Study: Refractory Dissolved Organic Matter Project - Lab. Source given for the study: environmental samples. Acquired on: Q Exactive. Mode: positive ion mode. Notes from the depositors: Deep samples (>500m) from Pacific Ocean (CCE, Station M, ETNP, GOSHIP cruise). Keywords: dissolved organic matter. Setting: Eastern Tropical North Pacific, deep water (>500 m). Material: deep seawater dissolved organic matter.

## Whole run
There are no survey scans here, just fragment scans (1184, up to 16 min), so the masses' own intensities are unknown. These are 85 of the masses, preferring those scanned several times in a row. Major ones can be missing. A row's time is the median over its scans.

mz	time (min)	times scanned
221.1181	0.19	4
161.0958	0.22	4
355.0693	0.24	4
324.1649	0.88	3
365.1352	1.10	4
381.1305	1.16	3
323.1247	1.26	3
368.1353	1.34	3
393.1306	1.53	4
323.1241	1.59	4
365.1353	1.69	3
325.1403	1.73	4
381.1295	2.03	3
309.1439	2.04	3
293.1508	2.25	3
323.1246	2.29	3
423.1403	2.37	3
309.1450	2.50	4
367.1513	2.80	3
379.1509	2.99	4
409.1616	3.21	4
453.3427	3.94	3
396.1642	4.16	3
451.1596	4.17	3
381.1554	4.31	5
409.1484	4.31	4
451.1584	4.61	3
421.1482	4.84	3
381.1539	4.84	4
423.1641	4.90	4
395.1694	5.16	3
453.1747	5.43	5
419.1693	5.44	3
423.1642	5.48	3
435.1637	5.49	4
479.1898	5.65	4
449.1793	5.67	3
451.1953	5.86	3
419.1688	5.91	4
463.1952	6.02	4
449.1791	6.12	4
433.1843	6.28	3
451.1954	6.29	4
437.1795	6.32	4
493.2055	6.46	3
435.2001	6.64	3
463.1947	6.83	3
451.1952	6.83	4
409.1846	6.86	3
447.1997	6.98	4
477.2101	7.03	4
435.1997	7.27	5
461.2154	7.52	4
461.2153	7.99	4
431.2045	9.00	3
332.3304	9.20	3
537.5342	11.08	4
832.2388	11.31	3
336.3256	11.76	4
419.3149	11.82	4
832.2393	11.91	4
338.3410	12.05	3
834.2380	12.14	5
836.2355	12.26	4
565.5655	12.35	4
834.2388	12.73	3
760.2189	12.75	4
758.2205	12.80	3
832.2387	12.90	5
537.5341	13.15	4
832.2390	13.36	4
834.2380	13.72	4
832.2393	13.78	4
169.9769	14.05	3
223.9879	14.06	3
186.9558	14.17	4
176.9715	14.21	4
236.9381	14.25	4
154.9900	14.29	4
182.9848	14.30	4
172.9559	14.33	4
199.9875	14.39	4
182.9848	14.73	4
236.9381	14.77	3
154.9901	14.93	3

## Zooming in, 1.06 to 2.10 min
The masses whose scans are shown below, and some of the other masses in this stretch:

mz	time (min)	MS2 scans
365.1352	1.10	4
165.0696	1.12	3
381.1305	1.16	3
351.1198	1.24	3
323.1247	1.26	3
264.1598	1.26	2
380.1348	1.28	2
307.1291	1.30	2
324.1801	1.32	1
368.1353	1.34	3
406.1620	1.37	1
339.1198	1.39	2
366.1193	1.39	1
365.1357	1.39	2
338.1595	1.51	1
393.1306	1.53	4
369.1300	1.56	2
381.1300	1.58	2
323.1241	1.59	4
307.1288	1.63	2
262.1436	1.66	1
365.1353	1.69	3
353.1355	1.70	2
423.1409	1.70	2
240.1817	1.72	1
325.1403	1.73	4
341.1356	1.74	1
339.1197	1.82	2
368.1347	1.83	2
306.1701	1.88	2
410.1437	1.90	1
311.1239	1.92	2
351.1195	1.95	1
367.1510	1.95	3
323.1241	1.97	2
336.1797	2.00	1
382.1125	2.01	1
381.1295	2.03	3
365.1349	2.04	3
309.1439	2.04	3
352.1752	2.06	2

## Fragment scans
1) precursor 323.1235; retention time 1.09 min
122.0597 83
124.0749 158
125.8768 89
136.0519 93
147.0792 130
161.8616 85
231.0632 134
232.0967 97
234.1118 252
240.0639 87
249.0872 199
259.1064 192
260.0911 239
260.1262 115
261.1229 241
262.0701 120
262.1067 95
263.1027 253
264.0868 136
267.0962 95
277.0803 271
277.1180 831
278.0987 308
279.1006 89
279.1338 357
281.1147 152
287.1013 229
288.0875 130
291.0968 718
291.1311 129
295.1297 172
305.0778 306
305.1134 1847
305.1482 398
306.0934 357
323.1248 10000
Neutral losses: H2O to 305.1134, CH4O to 291.0968, CO2 to 279.1338, CH2O2 to 277.1180. Small ions: 124.0749 C7H10NO+. Tentative formulas, best first: C13H21ClN4NaO2+ 0.16. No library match.

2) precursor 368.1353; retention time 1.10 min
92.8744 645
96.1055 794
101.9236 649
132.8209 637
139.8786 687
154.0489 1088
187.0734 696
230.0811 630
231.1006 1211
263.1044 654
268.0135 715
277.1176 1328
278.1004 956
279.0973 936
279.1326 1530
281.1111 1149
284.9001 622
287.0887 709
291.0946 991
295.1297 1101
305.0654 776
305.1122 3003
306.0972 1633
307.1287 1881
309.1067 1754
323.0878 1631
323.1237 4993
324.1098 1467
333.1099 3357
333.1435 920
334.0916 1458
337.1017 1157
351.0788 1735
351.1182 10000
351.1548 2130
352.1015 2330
Likely metal adduct ion. Estimated probability 0.54.

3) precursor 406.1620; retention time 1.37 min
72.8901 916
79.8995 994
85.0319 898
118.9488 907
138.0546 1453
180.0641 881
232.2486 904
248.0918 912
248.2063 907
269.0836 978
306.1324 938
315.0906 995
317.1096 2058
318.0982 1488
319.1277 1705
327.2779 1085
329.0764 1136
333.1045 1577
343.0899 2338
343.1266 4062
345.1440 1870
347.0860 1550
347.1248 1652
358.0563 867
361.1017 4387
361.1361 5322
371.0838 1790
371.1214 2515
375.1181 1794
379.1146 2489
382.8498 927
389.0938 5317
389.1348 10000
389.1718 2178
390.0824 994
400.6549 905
Neutral losses: NH3 to 389.1348, CH5N to 375.1181. Small ions: 138.0546 C7H8NO2+. Formula: undetermined. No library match.

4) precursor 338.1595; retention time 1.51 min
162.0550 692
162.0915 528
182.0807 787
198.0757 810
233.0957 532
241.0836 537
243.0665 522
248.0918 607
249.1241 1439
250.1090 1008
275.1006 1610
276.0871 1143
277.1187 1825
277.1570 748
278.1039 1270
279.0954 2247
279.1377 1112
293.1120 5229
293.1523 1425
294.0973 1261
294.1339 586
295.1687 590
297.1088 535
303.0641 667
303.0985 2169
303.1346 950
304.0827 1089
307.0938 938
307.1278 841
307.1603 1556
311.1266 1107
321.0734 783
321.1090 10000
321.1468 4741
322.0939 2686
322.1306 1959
Likely metal adduct ion. Estimated probability 0.75.

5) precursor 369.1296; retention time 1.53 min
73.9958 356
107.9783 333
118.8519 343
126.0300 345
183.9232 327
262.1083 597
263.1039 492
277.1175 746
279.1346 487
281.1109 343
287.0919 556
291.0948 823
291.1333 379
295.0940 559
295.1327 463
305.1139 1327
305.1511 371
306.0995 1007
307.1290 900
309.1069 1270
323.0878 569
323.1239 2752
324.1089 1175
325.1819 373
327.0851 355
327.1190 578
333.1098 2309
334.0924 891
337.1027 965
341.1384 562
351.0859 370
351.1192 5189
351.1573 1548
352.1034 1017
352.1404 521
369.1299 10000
Ion formula probably C16H21N2O8+. This scan alone may not settle the call.

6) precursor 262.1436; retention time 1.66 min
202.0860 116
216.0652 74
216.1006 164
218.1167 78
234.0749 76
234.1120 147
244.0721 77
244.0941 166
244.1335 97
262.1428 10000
C15H20NO3+; most likely C15H19NO3 as [M+H]+. No structure assigned. This scan alone may not settle the call. Estimated probability 0.74.
Peak formulas, by exact mass: 202.0860 = C12H12NO2+ loss of C3H8O | 216.1006 = C13H14NO2+ loss of C2H6O | 218.1167 = C13H16NO2+ loss of C2H4O | 234.1120 = C13H16NO3+ loss of C2H4 | 262.1428 = precursor
Possible structures for C15H19NO3 [M+H]+ (probability): CCN(CC)c1ccc2c(C)c(CO)c(=O)oc2c1: 0.20 | something else: 0.80

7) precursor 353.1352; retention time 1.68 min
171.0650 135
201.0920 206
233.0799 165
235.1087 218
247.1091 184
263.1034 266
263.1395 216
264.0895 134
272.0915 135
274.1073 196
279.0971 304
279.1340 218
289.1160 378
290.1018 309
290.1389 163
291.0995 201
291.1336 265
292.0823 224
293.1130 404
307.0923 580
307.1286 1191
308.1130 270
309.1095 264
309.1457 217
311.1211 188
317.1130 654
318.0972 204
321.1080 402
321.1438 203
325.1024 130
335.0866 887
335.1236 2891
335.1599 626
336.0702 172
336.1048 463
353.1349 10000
Neutral losses: H2O to 335.1236, 2 H2O to 317.1130, CH2O2 to 307.1286, C2H6O to 307.0923. Formula: undetermined. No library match.

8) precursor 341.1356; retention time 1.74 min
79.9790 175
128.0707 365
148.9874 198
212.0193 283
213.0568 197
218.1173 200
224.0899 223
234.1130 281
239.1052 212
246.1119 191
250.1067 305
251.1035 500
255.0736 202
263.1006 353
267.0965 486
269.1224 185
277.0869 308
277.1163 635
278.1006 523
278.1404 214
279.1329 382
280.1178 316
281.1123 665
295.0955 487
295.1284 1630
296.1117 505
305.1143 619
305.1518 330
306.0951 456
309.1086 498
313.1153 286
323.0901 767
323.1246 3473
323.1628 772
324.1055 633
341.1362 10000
Neutral losses: H2O to 323.1246, CH4O to 309.1086, 2 H2O to 305.1143, CH2O2 to 295.1284. Small ions: 128.0707 C6H10NO2+. Formula: undetermined. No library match.

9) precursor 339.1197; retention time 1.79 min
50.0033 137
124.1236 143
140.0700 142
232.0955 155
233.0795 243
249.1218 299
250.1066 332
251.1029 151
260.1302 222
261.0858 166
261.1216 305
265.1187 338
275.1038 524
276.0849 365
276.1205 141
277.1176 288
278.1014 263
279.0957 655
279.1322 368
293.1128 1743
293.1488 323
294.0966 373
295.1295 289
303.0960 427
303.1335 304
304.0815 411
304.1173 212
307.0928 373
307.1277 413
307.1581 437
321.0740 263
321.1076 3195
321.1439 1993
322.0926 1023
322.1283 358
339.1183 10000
Ion formula probably C15H19N2O7+. This scan alone may not settle the call. Estimated probability 0.79.
Peak formulas, by exact mass: 50.0033 = C3N+ | 140.0700 = C7H10NO2+ loss of C8H9NO5 | 232.0955 = C13H14NO3+ loss of C2H5NO4 | 233.0795 = C13H13O4+ loss of C2H6N2O3 | 249.1218 = C13H17N2O3+ loss of C2H2O4 | 250.1066 = C13H16NO4+ loss of C2H3NO3 | 261.0858 = C13H13N2O4+ loss of C2H6O3 | 261.1216 = C14H17N2O3+ loss of CH2O4 | 276.0849 = C14H14NO5+ loss of CH5NO2 | 277.1176 = C14H17N2O4+ loss of CH2O3 | 278.1014 = C14H16NO5+ loss of CH3NO2 | 279.0957 = C13H15N2O5+ loss of C2H4O2 | 293.1128 = C14H17N2O5+ loss of CH2O2 | 294.0966 = C14H16NO6+ loss of CH3NO | 303.0960 = C15H15N2O5+ loss of 2 H2O | 304.0815 = C15H14NO6+ loss of H2O + NH3 | 321.1076 = C15H17N2O6+ loss of H2O | 339.1183 = precursor

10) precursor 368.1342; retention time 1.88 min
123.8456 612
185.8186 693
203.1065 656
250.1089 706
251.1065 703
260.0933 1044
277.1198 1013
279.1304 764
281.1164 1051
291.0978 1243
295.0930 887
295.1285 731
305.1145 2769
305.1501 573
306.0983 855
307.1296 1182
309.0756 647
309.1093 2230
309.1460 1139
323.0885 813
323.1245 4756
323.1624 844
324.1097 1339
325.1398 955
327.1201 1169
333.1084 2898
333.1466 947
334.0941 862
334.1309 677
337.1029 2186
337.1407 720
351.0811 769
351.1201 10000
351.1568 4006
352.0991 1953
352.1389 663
Likely metal adduct ion. Estimated probability 0.70.

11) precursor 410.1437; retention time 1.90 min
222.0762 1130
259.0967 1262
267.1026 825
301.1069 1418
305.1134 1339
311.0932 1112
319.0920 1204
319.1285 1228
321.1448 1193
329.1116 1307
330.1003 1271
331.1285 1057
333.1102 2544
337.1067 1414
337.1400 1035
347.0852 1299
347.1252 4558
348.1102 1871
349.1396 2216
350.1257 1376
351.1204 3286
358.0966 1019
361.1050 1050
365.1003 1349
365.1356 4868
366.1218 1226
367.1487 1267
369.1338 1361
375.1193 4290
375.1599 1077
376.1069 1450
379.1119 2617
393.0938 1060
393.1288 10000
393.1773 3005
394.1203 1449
Formula: undetermined. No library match.

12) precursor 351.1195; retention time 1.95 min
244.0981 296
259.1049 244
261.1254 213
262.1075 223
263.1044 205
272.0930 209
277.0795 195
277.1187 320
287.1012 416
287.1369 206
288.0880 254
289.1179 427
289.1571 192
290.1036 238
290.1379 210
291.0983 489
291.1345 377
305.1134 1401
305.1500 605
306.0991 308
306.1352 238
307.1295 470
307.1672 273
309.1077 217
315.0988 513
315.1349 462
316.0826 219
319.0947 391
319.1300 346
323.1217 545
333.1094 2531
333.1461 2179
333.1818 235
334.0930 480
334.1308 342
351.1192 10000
Neutral losses: H2O to 333.1094, 2 H2O to 315.0988, CH2O2 to 305.1134, C2H4O2 to 291.0983. Formula: undetermined. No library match.

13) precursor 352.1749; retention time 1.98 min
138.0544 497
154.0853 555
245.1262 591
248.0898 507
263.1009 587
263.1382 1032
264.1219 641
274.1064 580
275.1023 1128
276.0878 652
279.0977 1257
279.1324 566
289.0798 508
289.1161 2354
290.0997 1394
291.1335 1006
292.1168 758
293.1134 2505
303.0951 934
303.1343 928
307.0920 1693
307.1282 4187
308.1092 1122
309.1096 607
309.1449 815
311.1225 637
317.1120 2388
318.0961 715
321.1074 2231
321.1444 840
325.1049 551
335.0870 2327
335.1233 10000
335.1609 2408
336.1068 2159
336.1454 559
Likely metal adduct ion. Estimated probability 0.83.

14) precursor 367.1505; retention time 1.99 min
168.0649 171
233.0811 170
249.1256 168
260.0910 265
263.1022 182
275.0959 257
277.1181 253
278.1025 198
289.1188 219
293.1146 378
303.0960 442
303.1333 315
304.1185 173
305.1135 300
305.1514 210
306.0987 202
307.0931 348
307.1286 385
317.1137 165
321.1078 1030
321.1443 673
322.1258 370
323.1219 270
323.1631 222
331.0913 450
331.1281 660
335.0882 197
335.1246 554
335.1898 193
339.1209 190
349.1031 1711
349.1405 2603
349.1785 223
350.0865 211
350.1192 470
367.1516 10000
Neutral losses: CH4O to 335.1246, 2 H2O to 331.1281, CH2O2 to 321.1443, C2H6O to 321.1078. Small ions: 168.0649 C8H10NO3+. Formula: undetermined. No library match.

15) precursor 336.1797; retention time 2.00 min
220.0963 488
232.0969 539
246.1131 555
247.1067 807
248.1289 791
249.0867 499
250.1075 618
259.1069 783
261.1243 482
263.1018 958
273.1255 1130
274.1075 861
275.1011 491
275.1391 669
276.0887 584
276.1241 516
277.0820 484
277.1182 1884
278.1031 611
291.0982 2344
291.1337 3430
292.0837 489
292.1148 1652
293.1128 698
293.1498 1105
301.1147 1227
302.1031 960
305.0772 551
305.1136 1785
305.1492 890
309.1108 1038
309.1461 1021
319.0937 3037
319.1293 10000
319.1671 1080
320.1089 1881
Ion formula probably C18H26NO5+. This spectrum alone may not be enough to confirm it. Some main peaks are unassigned, so the spectrum may be mixed.

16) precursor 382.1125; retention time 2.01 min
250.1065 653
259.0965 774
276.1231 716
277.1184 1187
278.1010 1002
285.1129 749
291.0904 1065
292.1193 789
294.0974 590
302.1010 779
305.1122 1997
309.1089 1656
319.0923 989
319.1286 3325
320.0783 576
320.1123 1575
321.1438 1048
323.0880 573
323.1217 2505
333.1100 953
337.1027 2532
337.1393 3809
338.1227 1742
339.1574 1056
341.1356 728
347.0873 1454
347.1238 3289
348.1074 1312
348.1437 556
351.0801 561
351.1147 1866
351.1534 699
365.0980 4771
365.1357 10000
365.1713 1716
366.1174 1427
Neutral losses: CO2 to 338.1227. Formula: undetermined. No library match.

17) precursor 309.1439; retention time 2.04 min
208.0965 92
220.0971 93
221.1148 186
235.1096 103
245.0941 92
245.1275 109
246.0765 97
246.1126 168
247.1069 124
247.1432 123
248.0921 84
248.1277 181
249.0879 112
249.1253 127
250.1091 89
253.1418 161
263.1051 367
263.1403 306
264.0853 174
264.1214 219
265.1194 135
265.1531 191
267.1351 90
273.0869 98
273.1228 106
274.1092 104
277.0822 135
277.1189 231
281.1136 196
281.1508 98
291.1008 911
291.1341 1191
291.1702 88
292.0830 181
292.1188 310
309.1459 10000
Neutral losses: CO2 to 265.1531, CH3NO to 264.1214, C2H7N to 264.0853. Formula: undetermined. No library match.

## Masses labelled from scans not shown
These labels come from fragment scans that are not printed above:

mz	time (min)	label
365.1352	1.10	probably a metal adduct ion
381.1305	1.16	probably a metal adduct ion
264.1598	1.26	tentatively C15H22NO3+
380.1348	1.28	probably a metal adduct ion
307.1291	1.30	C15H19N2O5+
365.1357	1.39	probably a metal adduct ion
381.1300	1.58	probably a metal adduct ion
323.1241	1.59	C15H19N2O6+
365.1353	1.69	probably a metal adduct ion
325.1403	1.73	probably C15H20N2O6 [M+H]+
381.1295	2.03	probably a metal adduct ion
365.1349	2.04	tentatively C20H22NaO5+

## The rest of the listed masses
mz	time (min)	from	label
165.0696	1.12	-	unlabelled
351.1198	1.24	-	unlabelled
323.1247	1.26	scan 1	unlabelled
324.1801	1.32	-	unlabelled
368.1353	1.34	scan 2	probably a metal adduct ion
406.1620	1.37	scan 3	unlabelled
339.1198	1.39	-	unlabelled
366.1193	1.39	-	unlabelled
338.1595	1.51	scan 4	probably a metal adduct ion
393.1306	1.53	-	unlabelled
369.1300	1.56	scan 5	tentatively C16H21N2O8+
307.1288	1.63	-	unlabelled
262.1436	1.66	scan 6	probably C15H19NO3 [M+H]+
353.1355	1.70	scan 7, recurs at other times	unlabelled (perhaps background, or a peak's tail)
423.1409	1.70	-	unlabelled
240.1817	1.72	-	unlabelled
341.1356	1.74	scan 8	unlabelled
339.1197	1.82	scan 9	tentatively C15H19N2O7+
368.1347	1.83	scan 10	probably a metal adduct ion
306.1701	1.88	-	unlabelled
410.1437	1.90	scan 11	unlabelled
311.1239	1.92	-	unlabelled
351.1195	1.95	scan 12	unlabelled
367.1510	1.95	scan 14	unlabelled
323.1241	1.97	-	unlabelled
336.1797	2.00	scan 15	tentatively C18H26NO5+ (the spectrum may be mixed)
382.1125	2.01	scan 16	unlabelled
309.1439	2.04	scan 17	unlabelled
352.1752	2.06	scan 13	probably a metal adduct ion